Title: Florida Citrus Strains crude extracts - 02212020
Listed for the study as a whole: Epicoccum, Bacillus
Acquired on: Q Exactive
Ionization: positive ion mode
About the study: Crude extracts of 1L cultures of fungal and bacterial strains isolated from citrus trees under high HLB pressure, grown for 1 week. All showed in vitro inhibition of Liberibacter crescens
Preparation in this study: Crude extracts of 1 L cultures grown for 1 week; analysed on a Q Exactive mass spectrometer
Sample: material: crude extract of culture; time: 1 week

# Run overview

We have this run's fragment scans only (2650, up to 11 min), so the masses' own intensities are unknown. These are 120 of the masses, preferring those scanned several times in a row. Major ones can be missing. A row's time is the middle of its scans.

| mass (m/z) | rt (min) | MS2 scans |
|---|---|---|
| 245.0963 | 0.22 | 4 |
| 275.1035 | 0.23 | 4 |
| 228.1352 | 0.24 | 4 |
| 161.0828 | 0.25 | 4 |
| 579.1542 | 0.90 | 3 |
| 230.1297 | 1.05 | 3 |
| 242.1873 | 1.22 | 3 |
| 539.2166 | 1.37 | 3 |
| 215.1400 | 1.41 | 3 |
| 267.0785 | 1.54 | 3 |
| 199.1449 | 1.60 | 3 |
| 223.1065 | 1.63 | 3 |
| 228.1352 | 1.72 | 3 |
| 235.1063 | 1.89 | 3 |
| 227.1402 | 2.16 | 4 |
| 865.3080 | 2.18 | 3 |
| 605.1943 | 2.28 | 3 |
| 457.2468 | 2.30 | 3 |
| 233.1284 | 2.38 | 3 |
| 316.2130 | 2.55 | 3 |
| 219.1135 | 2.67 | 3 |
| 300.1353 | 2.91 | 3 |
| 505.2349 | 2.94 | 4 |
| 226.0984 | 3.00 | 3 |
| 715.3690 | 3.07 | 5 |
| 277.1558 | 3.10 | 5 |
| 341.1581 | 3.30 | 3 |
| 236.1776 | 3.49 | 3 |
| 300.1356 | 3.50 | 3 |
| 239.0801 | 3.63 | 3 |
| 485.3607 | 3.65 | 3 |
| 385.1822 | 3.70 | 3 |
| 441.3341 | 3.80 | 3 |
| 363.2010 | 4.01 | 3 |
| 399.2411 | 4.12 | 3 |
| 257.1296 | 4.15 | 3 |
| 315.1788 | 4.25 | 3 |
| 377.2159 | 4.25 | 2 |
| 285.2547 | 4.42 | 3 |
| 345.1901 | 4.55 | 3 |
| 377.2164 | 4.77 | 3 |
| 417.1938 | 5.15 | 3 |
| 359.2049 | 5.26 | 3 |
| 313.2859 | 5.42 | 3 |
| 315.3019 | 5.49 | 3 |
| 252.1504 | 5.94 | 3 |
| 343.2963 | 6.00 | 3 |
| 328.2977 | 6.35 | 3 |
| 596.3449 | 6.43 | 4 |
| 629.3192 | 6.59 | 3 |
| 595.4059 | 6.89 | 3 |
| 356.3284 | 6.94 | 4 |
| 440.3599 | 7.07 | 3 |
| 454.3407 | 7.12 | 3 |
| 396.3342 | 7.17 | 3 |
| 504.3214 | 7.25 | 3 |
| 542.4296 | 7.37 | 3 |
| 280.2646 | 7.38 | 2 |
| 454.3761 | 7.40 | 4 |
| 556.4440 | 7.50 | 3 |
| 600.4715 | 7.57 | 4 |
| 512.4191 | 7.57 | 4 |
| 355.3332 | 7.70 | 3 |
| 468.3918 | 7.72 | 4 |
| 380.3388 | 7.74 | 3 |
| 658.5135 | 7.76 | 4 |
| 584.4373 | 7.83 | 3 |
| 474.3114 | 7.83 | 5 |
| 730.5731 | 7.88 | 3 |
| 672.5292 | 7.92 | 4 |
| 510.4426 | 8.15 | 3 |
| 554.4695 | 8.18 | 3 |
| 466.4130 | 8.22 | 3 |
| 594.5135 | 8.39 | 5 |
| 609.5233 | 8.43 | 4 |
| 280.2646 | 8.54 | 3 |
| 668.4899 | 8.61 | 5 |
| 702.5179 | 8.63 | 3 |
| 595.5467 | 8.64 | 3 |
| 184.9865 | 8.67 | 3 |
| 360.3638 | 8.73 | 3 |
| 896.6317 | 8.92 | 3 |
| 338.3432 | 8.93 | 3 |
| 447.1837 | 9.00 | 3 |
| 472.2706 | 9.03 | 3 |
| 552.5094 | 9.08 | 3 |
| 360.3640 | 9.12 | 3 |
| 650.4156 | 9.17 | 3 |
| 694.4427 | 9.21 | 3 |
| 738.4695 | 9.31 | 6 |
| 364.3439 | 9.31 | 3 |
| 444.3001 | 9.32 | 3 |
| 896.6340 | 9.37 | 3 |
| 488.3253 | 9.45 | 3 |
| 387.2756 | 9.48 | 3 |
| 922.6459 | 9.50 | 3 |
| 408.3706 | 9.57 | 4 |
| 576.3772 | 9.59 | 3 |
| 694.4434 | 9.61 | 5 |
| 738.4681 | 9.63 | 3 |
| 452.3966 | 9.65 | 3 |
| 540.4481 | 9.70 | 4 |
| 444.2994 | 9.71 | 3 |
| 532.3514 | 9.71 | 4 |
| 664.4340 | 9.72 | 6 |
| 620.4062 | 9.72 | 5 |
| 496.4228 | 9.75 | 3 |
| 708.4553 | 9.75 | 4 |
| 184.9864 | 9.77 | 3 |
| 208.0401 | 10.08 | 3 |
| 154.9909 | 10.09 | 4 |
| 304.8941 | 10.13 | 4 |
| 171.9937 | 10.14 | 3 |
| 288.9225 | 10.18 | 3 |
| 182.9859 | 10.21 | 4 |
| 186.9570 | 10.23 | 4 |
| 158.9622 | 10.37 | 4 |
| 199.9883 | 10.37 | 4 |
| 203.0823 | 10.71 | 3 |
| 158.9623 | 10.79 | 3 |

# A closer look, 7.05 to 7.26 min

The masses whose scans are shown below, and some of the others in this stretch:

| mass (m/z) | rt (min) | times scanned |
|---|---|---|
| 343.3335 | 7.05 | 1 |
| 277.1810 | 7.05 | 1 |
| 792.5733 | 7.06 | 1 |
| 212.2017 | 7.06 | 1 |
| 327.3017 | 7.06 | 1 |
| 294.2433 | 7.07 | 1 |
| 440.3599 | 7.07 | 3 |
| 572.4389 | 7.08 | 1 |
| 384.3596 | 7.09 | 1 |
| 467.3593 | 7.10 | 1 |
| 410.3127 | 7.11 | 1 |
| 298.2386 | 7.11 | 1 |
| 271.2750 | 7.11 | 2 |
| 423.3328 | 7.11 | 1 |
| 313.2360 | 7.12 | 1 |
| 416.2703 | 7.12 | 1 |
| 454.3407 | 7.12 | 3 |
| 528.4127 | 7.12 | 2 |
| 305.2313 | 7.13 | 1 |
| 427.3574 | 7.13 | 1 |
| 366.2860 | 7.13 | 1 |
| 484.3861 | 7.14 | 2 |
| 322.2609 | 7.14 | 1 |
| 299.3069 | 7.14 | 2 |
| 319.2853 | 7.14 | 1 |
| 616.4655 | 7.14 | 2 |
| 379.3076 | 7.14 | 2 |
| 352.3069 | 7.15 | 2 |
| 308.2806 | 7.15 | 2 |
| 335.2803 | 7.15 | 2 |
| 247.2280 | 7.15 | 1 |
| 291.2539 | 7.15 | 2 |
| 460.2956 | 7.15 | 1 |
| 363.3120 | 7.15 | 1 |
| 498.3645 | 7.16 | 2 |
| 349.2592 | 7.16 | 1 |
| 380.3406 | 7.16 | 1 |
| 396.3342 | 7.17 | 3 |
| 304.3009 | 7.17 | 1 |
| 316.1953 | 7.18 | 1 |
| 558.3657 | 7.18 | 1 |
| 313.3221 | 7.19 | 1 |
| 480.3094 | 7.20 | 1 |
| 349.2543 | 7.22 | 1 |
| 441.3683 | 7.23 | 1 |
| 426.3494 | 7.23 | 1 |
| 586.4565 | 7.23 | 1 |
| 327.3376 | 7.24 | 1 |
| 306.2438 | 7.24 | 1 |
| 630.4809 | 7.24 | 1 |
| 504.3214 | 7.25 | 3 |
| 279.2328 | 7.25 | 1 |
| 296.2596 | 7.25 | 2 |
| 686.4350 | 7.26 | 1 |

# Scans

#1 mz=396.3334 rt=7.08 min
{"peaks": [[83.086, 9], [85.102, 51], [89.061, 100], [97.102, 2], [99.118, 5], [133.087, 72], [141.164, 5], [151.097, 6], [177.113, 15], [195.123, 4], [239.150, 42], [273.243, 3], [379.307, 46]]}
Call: Tentatively 2-[2-[2-[2-(2-decoxyethoxy)ethoxy]ethoxy]ethoxy]ethanol, CCCCCCCCCCOCCOCCOCCOCCOCCO or a related isomer (C20H42O6, [M+NH4]+). Confidence 0.51. Likely class: Organooxygen compounds.
Peak assignments:
m/z 379.307 C20H43O6+
m/z 239.150 C10H23O6+
m/z 195.123 C8H19O5+
m/z 177.113 C8H17O4+
m/z 151.097 C6H15O4+
m/z 141.164 C10H21+
m/z 133.087 C6H13O3+
m/z 99.118 C7H15+
m/z 89.061 C4H9O2+
m/z 85.102 C6H13+
m/z 83.086 C6H11+

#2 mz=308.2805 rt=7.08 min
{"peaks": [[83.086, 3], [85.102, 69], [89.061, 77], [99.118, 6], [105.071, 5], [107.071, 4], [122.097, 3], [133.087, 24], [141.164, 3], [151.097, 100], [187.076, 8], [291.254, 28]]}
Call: Tentatively 2-[2-(2-decoxyethoxy)ethoxy]ethanol, CCCCCCCCCCOCCOCCOCCO or a related isomer (C16H34O4, [M+NH4]+). Confidence 0.56. Likely class: Organooxygen compounds.
Peak assignments:
m/z 291.254 C16H35O4+
m/z 151.097 C6H15O4+
m/z 107.071 C4H11O3+
m/z 105.071 C8H9+
m/z 99.118 C7H15+
m/z 85.102 C6H13+

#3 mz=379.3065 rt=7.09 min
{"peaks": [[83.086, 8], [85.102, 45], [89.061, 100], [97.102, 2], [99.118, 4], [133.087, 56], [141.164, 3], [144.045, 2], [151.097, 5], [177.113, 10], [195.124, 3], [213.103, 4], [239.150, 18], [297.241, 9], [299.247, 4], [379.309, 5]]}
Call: Elutes with scan 1, and the two masses fit one molecule, C20H42O6, as [M+NH4]+ there and [M+H]+ here. So this ion is probably C20H43O6+.
Peak assignments:
m/z 379.309 precursor
m/z 239.150 C10H23O6+
m/z 195.124 C8H19O5+
m/z 177.113 C8H17O4+
m/z 151.097 C6H15O4+
m/z 141.164 C10H21+
m/z 133.087 C6H13O3+
m/z 99.118 C7H15+
m/z 97.102 C7H13+
m/z 89.061 C4H9O2+
m/z 85.102 C6H13+
m/z 83.086 C6H11+

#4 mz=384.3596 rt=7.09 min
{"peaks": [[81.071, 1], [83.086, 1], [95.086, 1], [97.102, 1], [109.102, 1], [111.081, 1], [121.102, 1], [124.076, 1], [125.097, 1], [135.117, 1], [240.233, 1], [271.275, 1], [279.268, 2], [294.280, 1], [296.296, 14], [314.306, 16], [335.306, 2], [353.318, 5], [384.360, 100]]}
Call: Mass differences fit CH5N to 353.318. Candidate ion formulas, none certain: C22H46N3O2+ 0.82. If right, neutral C22H45N3O2, [M+H]+. Under C22H46N3O2+: assigned ions: 353.318 C21H41N2O2+, 335.306 C21H39N2O+, 314.306 C19H40NO2+, 296.296 C19H38NO+, 240.233 C15H30NO+, 124.076 C7H10NO+, 109.102 C8H13+, 97.102 C7H13+, 95.086 C7H11+, 83.086 C6H11+, 81.071 C6H9+.

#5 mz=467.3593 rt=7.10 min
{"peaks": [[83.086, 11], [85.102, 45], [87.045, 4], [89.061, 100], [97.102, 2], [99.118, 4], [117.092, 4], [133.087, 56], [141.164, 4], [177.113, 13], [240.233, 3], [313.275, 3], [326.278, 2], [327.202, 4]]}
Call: Likely formula C24H50O8 ([M+H]+, ion C24H51O8+). Confidence 0.99. Likely class: Organooxygen compounds.
Peak assignments:
m/z 177.113 C8H17O4+
m/z 133.087 C6H13O3+
m/z 117.092 C6H13O2+
m/z 99.118 C7H15+
m/z 89.061 C4H9O2+
m/z 85.102 C6H13+
m/z 83.086 C6H11+
Structure candidates for C24H50O8 [M+H]+, most likely first:
0.47 CCCCCCCCCCOCCOCCOCCOCCOCCOCCOCCO
0.53 other

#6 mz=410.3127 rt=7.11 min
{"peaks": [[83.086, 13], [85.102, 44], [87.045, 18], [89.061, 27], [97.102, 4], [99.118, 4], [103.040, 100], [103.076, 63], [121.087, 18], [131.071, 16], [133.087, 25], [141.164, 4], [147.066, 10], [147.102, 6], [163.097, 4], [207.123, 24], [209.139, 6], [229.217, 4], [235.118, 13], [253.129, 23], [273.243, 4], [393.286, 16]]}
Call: Tentatively 2-[2-[2-[2-(2-decoxyethoxy)ethoxy]ethoxy]ethoxy]acetic acid, CCCCCCCCCCOCCOCCOCCOCCOCC(=O)O or a related isomer (C20H40O7, [M+NH4]+). Confidence 0.63. Likely class: Carboxylic acids and derivatives.
Peak assignments:
m/z 393.286 C20H41O7+
m/z 273.243 C16H33O3+
m/z 253.129 C10H21O7+
m/z 229.217 C14H29O2+
m/z 209.139 C9H21O5+
m/z 207.123 C9H19O5+
m/z 163.097 C7H15O4+
m/z 147.102 C7H15O3+
m/z 147.066 C6H11O4+
m/z 141.164 C10H21+
m/z 133.087 C6H13O3+
m/z 131.071 C6H11O3+
m/z 121.087 C5H13O3+
m/z 103.076 C5H11O2+
m/z 103.040 C4H7O3+
m/z 89.061 C4H9O2+
m/z 87.045 C4H7O2+
m/z 85.102 C6H13+
m/z 83.086 C6H11+

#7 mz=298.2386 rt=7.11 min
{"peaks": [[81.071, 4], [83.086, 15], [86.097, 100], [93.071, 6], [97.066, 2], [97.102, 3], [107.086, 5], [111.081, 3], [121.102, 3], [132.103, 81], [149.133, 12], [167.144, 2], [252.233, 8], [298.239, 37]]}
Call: The ion is C17H32NO3+. Confidence 0.99. Likely class: Carboxylic acids and derivatives.
Peak assignments:
m/z 298.239 precursor
m/z 252.233 C16H30NO+
m/z 149.133 C11H17+
m/z 132.103 C6H14NO2+
m/z 107.086 C8H11+
m/z 93.071 C7H9+
m/z 86.097 C5H12N+
m/z 83.086 C6H11+
m/z 81.071 C6H9+

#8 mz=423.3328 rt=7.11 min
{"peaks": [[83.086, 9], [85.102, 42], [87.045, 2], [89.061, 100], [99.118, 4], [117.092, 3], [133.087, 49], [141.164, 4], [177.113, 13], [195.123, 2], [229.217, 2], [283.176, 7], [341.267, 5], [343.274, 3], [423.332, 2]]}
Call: Tentatively CCCCCCCCCCOCCOCCOCCOCCOCCOCCO or a related isomer (C22H46O7, [M+H]+). Confidence 0.63. Likely class: Organooxygen compounds.
Peak assignments:
m/z 423.332 precursor
m/z 283.176 C12H27O7+
m/z 177.113 C8H17O4+
m/z 133.087 C6H13O3+
m/z 99.118 C7H15+
m/z 89.061 C4H9O2+
m/z 85.102 C6H13+
m/z 83.086 C6H11+

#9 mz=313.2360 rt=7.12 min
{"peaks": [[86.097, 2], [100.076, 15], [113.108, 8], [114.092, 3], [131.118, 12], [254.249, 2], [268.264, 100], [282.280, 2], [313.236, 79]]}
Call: Comes out with scan 2, and the two masses fit one molecule, C16H34O4, as [M+NH4]+ there and [M+Na]+ here. That would make the ion C16H34NaO4+.

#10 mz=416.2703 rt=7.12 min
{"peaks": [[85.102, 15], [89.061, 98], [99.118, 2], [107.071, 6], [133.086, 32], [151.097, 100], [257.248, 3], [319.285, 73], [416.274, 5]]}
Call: Tentatively 2-[2-(2-dodecoxyethoxy)ethoxy]ethyl hydrogen sulfate, CCCCCCCCCCCCOCCOCCOCCOS(=O)(=O)O or a related isomer (C18H38O7S, [M+NH4]+). Confidence 0.52. Likely class: Organic sulfuric acids and derivatives.
Peak assignments:
m/z 416.274 precursor
m/z 319.285 C18H39O4+
m/z 151.097 C6H15O4+
m/z 133.086 C6H13O3+
m/z 107.071 C4H11O3+
m/z 89.061 C4H9O2+
m/z 85.102 C6H13+
Structure candidates for C18H38O7S [M+NH4]+, most likely first:
0.41 2-[2-(2-dodecoxyethoxy)ethoxy]ethyl hydrogen sulfate, CCCCCCCCCCCCOCCOCCOCCOS(=O)(=O)O
0.59 other

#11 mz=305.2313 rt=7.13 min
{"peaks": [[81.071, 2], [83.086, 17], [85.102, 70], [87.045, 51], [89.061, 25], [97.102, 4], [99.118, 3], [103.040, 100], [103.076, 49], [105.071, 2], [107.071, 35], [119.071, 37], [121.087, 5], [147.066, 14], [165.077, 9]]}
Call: Fragments with one fitting formula: 119.071 C5H11O3+, 107.071 C4H11O3+, 103.076 C5H11O2+, 103.040 C4H7O3+, 89.061 C4H9O2+, 87.045 C4H7O2+, 85.102 C6H13+, 83.086 C6H11+. Possible markers: 89.061 (polyethylene glycol unit).

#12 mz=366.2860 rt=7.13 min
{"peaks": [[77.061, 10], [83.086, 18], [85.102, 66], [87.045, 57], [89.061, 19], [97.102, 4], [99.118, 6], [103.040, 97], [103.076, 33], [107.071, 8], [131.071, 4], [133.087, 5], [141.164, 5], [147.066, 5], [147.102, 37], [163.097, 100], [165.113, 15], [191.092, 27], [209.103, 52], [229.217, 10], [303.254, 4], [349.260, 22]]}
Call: Likely formula C18H36O6 ([M+NH4]+, ion C18H40NO6+). Confidence 0.98. Likely class: Carboxylic acids and derivatives.
Peak assignments:
m/z 349.260 C18H37O6+
m/z 303.254 C17H35O4+
m/z 229.217 C14H29O2+
m/z 209.103 C8H17O6+
m/z 191.092 C8H15O5+
m/z 165.113 C7H17O4+
m/z 163.097 C7H15O4+
m/z 147.102 C7H15O3+
m/z 147.066 C6H11O4+
m/z 141.164 C10H21+
m/z 133.087 C6H13O3+
m/z 107.071 C4H11O3+
m/z 103.076 C5H11O2+
m/z 103.040 C4H7O3+
m/z 99.118 C7H15+
m/z 89.061 C4H9O2+
m/z 87.045 C4H7O2+
m/z 85.102 C6H13+
m/z 83.086 C6H11+
m/z 77.061 C3H9O2+
Structure candidates for C18H36O6 [M+NH4]+, most likely first:
0.44 2-[2-[2-(2-decoxyethoxy)ethoxy]ethoxy]acetic acid, CCCCCCCCCCOCCOCCOCCOCC(=O)O
0.56 other

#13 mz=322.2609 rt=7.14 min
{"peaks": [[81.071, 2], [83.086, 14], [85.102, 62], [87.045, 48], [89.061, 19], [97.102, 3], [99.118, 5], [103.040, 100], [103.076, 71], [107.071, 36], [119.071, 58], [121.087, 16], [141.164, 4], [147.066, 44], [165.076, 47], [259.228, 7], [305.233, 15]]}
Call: Likely formula C16H32O5 ([M+NH4]+, ion C16H36NO5+). Confidence 0.97.
Peak assignments:
m/z 305.233 C16H33O5+
m/z 259.228 C15H31O3+
m/z 165.076 C6H13O5+
m/z 147.066 C6H11O4+
m/z 141.164 C10H21+
m/z 121.087 C5H13O3+
m/z 119.071 C5H11O3+
m/z 107.071 C4H11O3+
m/z 103.076 C5H11O2+
m/z 103.040 C4H7O3+
m/z 99.118 C7H15+
m/z 89.061 C4H9O2+
m/z 87.045 C4H7O2+
m/z 85.102 C6H13+
m/z 83.086 C6H11+
Structure candidates for C16H32O5 [M+NH4]+, most likely first:
0.13 2-[2-(2-decoxyethoxy)ethoxy]acetic acid, CCCCCCCCCCOCCOCCOCC(=O)O (in silico)
0.87 other

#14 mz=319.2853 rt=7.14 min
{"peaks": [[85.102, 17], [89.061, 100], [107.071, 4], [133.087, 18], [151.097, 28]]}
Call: The ion is C18H39O4+. Confidence 0.99. Likely class: Organooxygen compounds.
Peak assignments:
m/z 151.097 C6H15O4+
m/z 107.071 C4H11O3+
m/z 85.102 C6H13+

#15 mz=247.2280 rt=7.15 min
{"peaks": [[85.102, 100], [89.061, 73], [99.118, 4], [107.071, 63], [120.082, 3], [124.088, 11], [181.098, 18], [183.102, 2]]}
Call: Tentatively 2-(2-decoxyethoxy)ethanol, CCCCCCCCCCOCCOCCO or a related isomer (C14H30O3, [M+H]+). Confidence 0.61. Likely class: Organooxygen compounds.
Peak assignments:
m/z 107.071 C4H11O3+
m/z 99.118 C7H15+
m/z 85.102 C6H13+

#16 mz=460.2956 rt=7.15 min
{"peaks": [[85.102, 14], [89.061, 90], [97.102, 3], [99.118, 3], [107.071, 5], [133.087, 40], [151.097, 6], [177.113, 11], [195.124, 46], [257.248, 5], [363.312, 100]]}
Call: [M+NH4]+ of C20H42O8S; probably CCCCCCCCCCCCOCCOCCOCCOCCOS(=O)(=O)O or a near isomer. Confidence 0.75. Likely class: Organic sulfuric acids and derivatives.
Peak assignments:
m/z 363.312 C20H43O5+
m/z 257.248 C16H33O2+
m/z 195.124 C8H19O5+
m/z 177.113 C8H17O4+
m/z 151.097 C6H15O4+
m/z 133.087 C6H13O3+
m/z 107.071 C4H11O3+
m/z 89.061 C4H9O2+
m/z 85.102 C6H13+

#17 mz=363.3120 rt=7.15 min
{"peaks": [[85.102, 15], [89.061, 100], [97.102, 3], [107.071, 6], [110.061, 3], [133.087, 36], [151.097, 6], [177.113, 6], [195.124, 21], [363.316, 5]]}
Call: The ion is C20H43O5+. Confidence 1.00. Likely class: Organooxygen compounds.
Peak assignments:
m/z 363.316 precursor
m/z 195.124 C8H19O5+
m/z 151.097 C6H15O4+
m/z 107.071 C4H11O3+
m/z 85.102 C6H13+

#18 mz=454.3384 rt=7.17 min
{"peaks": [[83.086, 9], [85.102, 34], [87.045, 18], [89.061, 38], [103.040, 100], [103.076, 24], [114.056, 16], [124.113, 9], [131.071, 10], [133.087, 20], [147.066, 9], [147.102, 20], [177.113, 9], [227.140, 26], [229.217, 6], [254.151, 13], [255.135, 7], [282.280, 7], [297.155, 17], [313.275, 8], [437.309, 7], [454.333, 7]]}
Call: Tentatively CCCCCCCCCCOCCOCCOCCOCCOCCOCC(=O)O or a related isomer (C22H44O8, [M+NH4]+). Confidence 0.53. Likely class: Carboxylic acids and derivatives.
Peak assignments:
m/z 313.275 C19H37O3+
m/z 297.155 C12H25O8+
m/z 229.217 C14H29O2+
m/z 177.113 C8H17O4+
m/z 147.102 C7H15O3+
m/z 147.066 C6H11O4+
m/z 133.087 C6H13O3+
m/z 131.071 C6H11O3+
m/z 103.076 C5H11O2+
m/z 103.040 C4H7O3+
m/z 89.061 C4H9O2+
m/z 87.045 C4H7O2+
m/z 85.102 C6H13+
m/z 83.086 C6H11+

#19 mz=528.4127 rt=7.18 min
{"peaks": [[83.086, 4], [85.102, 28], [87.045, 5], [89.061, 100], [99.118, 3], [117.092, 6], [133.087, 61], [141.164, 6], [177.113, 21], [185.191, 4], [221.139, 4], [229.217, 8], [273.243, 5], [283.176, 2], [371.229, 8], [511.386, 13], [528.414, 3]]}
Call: Tentatively CCCCCCCCCCOCCOCCOCCOCCOCCOCCOCCOCCO or a related isomer (C26H54O9, [M+NH4]+). Confidence 0.70. Likely class: Organooxygen compounds.
Peak assignments:
m/z 528.414 precursor
m/z 511.386 C26H55O9+
m/z 371.229 C16H35O9+
m/z 273.243 C16H33O3+
m/z 229.217 C14H29O2+
m/z 221.139 C10H21O5+
m/z 177.113 C8H17O4+
m/z 141.164 C10H21+
m/z 133.087 C6H13O3+
m/z 117.092 C6H13O2+
m/z 89.061 C4H9O2+
m/z 87.045 C4H7O2+
m/z 85.102 C6H13+

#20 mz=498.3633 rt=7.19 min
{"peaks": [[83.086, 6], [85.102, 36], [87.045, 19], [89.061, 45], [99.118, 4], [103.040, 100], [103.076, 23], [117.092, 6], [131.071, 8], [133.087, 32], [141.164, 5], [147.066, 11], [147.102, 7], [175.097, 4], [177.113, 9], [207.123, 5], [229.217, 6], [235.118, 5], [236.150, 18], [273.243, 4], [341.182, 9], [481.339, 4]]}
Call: Ion formula probably C24H52NO9+. A better scan would help confirm this. Confidence 0.74.
Peak assignments:
m/z 481.339 C24H49O9+
m/z 341.182 C14H29O9+
m/z 273.243 C16H33O3+
m/z 236.150 C10H22NO5+
m/z 235.118 C10H19O6+
m/z 229.217 C14H29O2+
m/z 207.123 C9H19O5+
m/z 177.113 C8H17O4+
m/z 175.097 C8H15O4+
m/z 147.102 C7H15O3+
m/z 147.066 C6H11O4+
m/z 141.164 C10H21+
m/z 133.087 C6H13O3+
m/z 131.071 C6H11O3+
m/z 117.092 C6H13O2+
m/z 103.076 C5H11O2+
m/z 103.040 C4H7O3+
m/z 99.118 C7H15+
m/z 89.061 C4H9O2+
m/z 87.045 C4H7O2+
m/z 85.102 C6H13+
m/z 83.086 C6H11+
Structure candidates for C24H48O9 [M+NH4]+, most likely first:
0.43 CCCCCCCCCCOCCOCCOCCOCCOCCOCCOCC(=O)O
0.57 other

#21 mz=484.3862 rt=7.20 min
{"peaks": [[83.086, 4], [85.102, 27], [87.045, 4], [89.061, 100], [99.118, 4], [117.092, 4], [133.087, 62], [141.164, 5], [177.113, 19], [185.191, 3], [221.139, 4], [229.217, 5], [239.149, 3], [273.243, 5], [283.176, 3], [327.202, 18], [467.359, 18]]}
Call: Elutes with scan 5, and together they fit one molecule, C24H50O8, as [M+H]+ there and [M+NH4]+ here. Tentatively CCCCCCCCCCOCCOCCOCCOCCOCCOCCOCCO or a related isomer (C24H50O8, [M+NH4]+). Confidence 0.66. Likely class: Organooxygen compounds.
Peak assignments:
m/z 467.359 C24H51O8+
m/z 327.202 C14H31O8+
m/z 229.217 C14H29O2+
m/z 177.113 C8H17O4+
m/z 141.164 C10H21+
m/z 133.087 C6H13O3+
m/z 117.092 C6H13O2+
m/z 89.061 C4H9O2+
m/z 85.102 C6H13+

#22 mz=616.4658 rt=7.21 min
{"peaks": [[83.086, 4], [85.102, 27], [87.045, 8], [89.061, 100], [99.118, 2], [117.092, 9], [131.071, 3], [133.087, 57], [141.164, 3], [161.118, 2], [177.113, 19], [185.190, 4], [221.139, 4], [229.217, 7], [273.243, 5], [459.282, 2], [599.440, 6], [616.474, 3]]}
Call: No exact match. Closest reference: Polidocanol, CCCCCCCCCCCCOCCOCCOCCOCCOCCOCCOCCOCCOCCO ([M+NH4]+ 600.4681), shifted by +15.9949 (+O). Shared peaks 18, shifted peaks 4. Likely C30H62O11, observed as [M+NH4]+. Suggests an extra oxygen (hydroxylated or oxidized form). The link is tentative.
Peak assignments:
m/z 616.474 precursor
m/z 599.440 C30H63O11+
m/z 273.243 C16H33O3+
m/z 229.217 C14H29O2+
m/z 221.139 C10H21O5+
m/z 185.190 C12H25O+
m/z 177.113 C8H17O4+
m/z 161.118 C8H17O3+
m/z 133.087 C6H13O3+
m/z 131.071 C6H11O3+
m/z 117.092 C6H13O2+
m/z 99.118 C7H15+
m/z 89.061 C4H9O2+
m/z 87.045 C4H7O2+
m/z 85.102 C6H13+
m/z 83.086 C6H11+

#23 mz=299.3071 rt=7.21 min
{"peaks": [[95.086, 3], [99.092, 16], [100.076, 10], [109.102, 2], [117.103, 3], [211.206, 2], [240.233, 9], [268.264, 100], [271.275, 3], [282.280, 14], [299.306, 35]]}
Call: The ion is C18H39N2O+. Confidence 1.00.
Peak assignments:
m/z 299.306 precursor
m/z 282.280 C18H36NO+
m/z 268.264 C17H34NO+
m/z 240.233 C15H30NO+
m/z 100.076 C5H10NO+
m/z 99.092 C5H11N2+

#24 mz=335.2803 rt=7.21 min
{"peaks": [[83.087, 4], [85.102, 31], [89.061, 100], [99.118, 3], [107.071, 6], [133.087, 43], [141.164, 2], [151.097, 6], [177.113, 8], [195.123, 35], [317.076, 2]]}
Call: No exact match. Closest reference: Tetraethyleneglycol monobutyl ether, CCCCOCCOCCOCCOCCO ([M+H]+ 251.1853), shifted by +84.0939 (+C6H12). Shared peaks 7, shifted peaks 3. Ion C18H39O5+, neutral C18H38O5. The link is tentative.
Peak assignments:
m/z 195.123 C8H19O5+
m/z 151.097 C6H15O4+
m/z 141.164 C10H21+
m/z 107.071 C4H11O3+
m/z 83.087 C6H11+

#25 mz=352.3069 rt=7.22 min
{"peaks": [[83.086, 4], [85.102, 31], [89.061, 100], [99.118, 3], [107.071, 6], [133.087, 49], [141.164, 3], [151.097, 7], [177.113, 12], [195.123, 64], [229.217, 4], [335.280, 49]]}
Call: Comes out with scan 24, and together they fit one molecule, C18H38O5, as [M+H]+ there and [M+NH4]+ here. So this ion is probably C18H42NO5+.
Peak assignments:
m/z 335.280 C18H39O5+
m/z 195.123 C8H19O5+
m/z 151.097 C6H15O4+
m/z 107.071 C4H11O3+
m/z 85.102 C6H13+
m/z 83.086 C6H11+
Structure candidates for C18H38O5 [M+NH4]+, most likely first:
0.37 2-[2-[2-(2-decoxyethoxy)ethoxy]ethoxy]ethanol, CCCCCCCCCCOCCOCCOCCOCCO
0.05 2-[2-[2-[2-(8-methylnonoxy)ethoxy]ethoxy]ethoxy]ethanol, CC(C)CCCCCCCOCCOCCOCCOCCO
0.58 other

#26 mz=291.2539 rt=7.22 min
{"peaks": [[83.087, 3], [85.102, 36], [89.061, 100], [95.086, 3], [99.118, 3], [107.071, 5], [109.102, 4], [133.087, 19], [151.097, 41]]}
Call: Appears at about the same time as scan 2, and the two masses fit one molecule, C16H34O4, as [M+NH4]+ there and [M+H]+ here. That would make the ion C16H35O4+.
Peak assignments:
m/z 151.097 C6H15O4+
m/z 107.071 C4H11O3+
m/z 85.102 C6H13+

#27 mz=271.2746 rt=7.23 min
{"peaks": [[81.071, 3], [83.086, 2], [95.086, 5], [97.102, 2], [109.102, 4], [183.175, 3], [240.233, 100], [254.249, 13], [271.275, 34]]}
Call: Likely formula C16H34N2O ([M+H]+, ion C16H35N2O+). Confidence 1.00.
Peak assignments:
m/z 271.275 precursor
m/z 254.249 C16H32NO+
m/z 240.233 C15H30NO+
m/z 109.102 C8H13+
m/z 95.086 C7H11+
Structure candidates for C16H34N2O [M+H]+, most likely first:
0.50 N-[3-(methylamino)propyl]dodecanamide, CCCCCCCCCCCC(=O)NCCCNC
0.50 other

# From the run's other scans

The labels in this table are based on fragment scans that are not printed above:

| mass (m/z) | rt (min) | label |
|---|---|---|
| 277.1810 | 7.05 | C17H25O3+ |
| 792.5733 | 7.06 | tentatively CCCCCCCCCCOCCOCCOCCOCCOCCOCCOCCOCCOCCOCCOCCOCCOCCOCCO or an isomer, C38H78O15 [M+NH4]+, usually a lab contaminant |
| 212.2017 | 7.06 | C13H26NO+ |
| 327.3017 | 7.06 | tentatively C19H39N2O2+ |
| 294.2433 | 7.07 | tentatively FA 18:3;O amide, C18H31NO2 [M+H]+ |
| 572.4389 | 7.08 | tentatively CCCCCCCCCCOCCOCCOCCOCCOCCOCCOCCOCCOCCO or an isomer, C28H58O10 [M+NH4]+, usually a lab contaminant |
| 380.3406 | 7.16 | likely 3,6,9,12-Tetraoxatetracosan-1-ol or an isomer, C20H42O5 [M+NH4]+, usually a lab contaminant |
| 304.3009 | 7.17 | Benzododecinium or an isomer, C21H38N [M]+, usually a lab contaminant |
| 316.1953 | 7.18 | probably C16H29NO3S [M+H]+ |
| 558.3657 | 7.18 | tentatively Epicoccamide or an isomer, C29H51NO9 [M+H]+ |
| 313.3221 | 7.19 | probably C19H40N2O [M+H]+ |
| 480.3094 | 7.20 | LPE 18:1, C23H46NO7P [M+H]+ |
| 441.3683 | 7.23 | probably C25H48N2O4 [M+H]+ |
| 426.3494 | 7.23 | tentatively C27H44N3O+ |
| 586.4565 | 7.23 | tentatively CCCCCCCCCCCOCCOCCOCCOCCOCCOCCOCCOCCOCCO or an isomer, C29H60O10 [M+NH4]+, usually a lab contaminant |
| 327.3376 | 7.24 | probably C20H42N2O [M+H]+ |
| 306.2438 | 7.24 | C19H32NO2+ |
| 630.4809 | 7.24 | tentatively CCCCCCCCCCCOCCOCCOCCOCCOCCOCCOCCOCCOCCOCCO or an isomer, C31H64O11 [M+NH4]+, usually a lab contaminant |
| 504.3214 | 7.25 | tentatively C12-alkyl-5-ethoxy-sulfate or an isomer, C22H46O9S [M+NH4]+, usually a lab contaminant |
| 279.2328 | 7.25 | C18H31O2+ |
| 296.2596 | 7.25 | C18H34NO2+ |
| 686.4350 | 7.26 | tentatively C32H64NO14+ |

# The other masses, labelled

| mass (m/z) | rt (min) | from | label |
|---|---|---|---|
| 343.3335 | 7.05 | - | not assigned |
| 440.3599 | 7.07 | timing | probably [M+NH4]+ of the molecule that gives 423.3328 (tentatively CCCCCCCCCCOCCOCCOCCOCCOCCOCCO or an isomer), usually a lab contaminant |
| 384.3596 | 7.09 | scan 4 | not assigned |
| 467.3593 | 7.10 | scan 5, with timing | probably [M+H]+ of the molecule that gives 484.3861 (tentatively CCCCCCCCCCOCCOCCOCCOCCOCCOCCOCCO or an isomer), usually a lab contaminant |
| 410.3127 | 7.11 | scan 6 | tentatively 2-[2-[2-[2-(2-decoxyethoxy)ethoxy]ethoxy]ethoxy]acetic acid or an isomer, C20H40O7 [M+NH4]+, usually a lab contaminant |
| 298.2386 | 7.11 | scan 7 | C17H32NO3+ |
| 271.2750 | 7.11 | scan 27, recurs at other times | probably C16H34N2O [M+H]+ (perhaps background, or a peak's tail) |
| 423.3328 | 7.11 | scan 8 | tentatively CCCCCCCCCCOCCOCCOCCOCCOCCOCCO or an isomer, C22H46O7 [M+H]+, usually a lab contaminant |
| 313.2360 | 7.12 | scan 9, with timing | probably [M+Na]+ of the molecule that gives 308.2806 (tentatively 2-[2-(2-decoxyethoxy)ethoxy]ethanol or an isomer), usually a lab contaminant |
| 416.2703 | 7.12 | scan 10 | tentatively 2-[2-(2-dodecoxyethoxy)ethoxy]ethyl hydrogen sulfate or an isomer, C18H38O7S [M+NH4]+, usually a lab contaminant |
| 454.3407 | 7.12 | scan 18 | tentatively CCCCCCCCCCOCCOCCOCCOCCOCCOCC(=O)O or an isomer, C22H44O8 [M+NH4]+, usually a lab contaminant |
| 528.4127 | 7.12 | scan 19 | tentatively CCCCCCCCCCOCCOCCOCCOCCOCCOCCOCCOCCO or an isomer, C26H54O9 [M+NH4]+, usually a lab contaminant |
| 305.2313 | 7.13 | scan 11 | not assigned |
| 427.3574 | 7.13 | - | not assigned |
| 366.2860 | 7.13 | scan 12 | probably C18H36O6 [M+NH4]+ |
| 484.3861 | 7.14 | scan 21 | tentatively CCCCCCCCCCOCCOCCOCCOCCOCCOCCOCCO or an isomer, C24H50O8 [M+NH4]+, usually a lab contaminant |
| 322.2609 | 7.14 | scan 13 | probably C16H32O5 [M+NH4]+ |
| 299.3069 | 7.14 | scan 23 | C18H39N2O+ |
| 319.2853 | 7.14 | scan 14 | C18H39O4+ |
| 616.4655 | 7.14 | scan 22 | probably C30H62O11 [M+NH4]+, in a PEG-type series, so probably a contaminant |
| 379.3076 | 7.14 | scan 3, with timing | probably [M+H]+ of the molecule that gives 396.3342 (C20H42O6), usually a lab contaminant |
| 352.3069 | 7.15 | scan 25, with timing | probably [M+NH4]+ of the molecule that gives 335.2803 (C18H38O5), in a PEG-type series, so probably a contaminant |
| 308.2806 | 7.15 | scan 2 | tentatively 2-[2-(2-decoxyethoxy)ethoxy]ethanol or an isomer, C16H34O4 [M+NH4]+, usually a lab contaminant |
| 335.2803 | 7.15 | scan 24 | probably C18H38O5 [M+H]+, in a PEG-type series, so probably a contaminant |
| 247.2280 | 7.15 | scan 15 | tentatively 2-(2-decoxyethoxy)ethanol or an isomer, C14H30O3 [M+H]+, usually a lab contaminant |
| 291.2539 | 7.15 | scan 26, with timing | probably [M+H]+ of the molecule that gives 308.2806 (tentatively 2-[2-(2-decoxyethoxy)ethoxy]ethanol or an isomer), usually a lab contaminant |
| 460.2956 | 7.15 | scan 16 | likely CCCCCCCCCCCCOCCOCCOCCOCCOS(=O)(=O)O or an isomer, C20H42O8S [M+NH4]+, usually a lab contaminant |
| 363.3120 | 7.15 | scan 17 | C20H43O5+ |
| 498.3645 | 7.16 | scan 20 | tentatively C24H52NO9+ |
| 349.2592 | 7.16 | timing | probably [M+H]+ of the molecule that gives 366.2860 (C18H36O6) |
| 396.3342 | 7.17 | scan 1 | tentatively 2-[2-[2-[2-(2-decoxyethoxy)ethoxy]ethoxy]ethoxy]ethanol or an isomer, C20H42O6 [M+NH4]+, usually a lab contaminant |
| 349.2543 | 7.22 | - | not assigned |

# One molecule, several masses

- At 7.11 min, 2 masses probably come from one molecule, tentatively CCCCCCCCCCOCCOCCOCCOCCOCCOCCO or an isomer (C22H46O7), usually a lab contaminant: 423.3328 [M+H]+ and 440.3599 [M+NH4]+.
- At 7.13 min, 2 masses probably come from one molecule, C18H36O6: 366.2860 [M+NH4]+ and 349.2592 [M+H]+.
- At 7.14 min, 2 masses probably come from one molecule, tentatively CCCCCCCCCCOCCOCCOCCOCCOCCOCCOCCO or an isomer (C24H50O8), usually a lab contaminant: 484.3861 [M+NH4]+ and 467.3593 [M+H]+.
- At 7.15 min, 3 masses probably come from one molecule, tentatively 2-[2-(2-decoxyethoxy)ethoxy]ethanol or an isomer (C16H34O4), usually a lab contaminant: 308.2806 [M+NH4]+, 291.2539 [M+H]+ and 313.2360 [M+Na]+.
- At 7.15 min, 2 masses probably come from one molecule, C18H38O5, in a PEG-type series, so probably a contaminant: 335.2803 [M+H]+ and 352.3069 [M+NH4]+.
- At 7.17 min, 2 masses probably come from one molecule, tentatively 2-[2-[2-[2-(2-decoxyethoxy)ethoxy]ethoxy]ethoxy]ethanol or an isomer (C20H42O6), usually a lab contaminant: 396.3342 [M+NH4]+ and 379.3076 [M+H]+.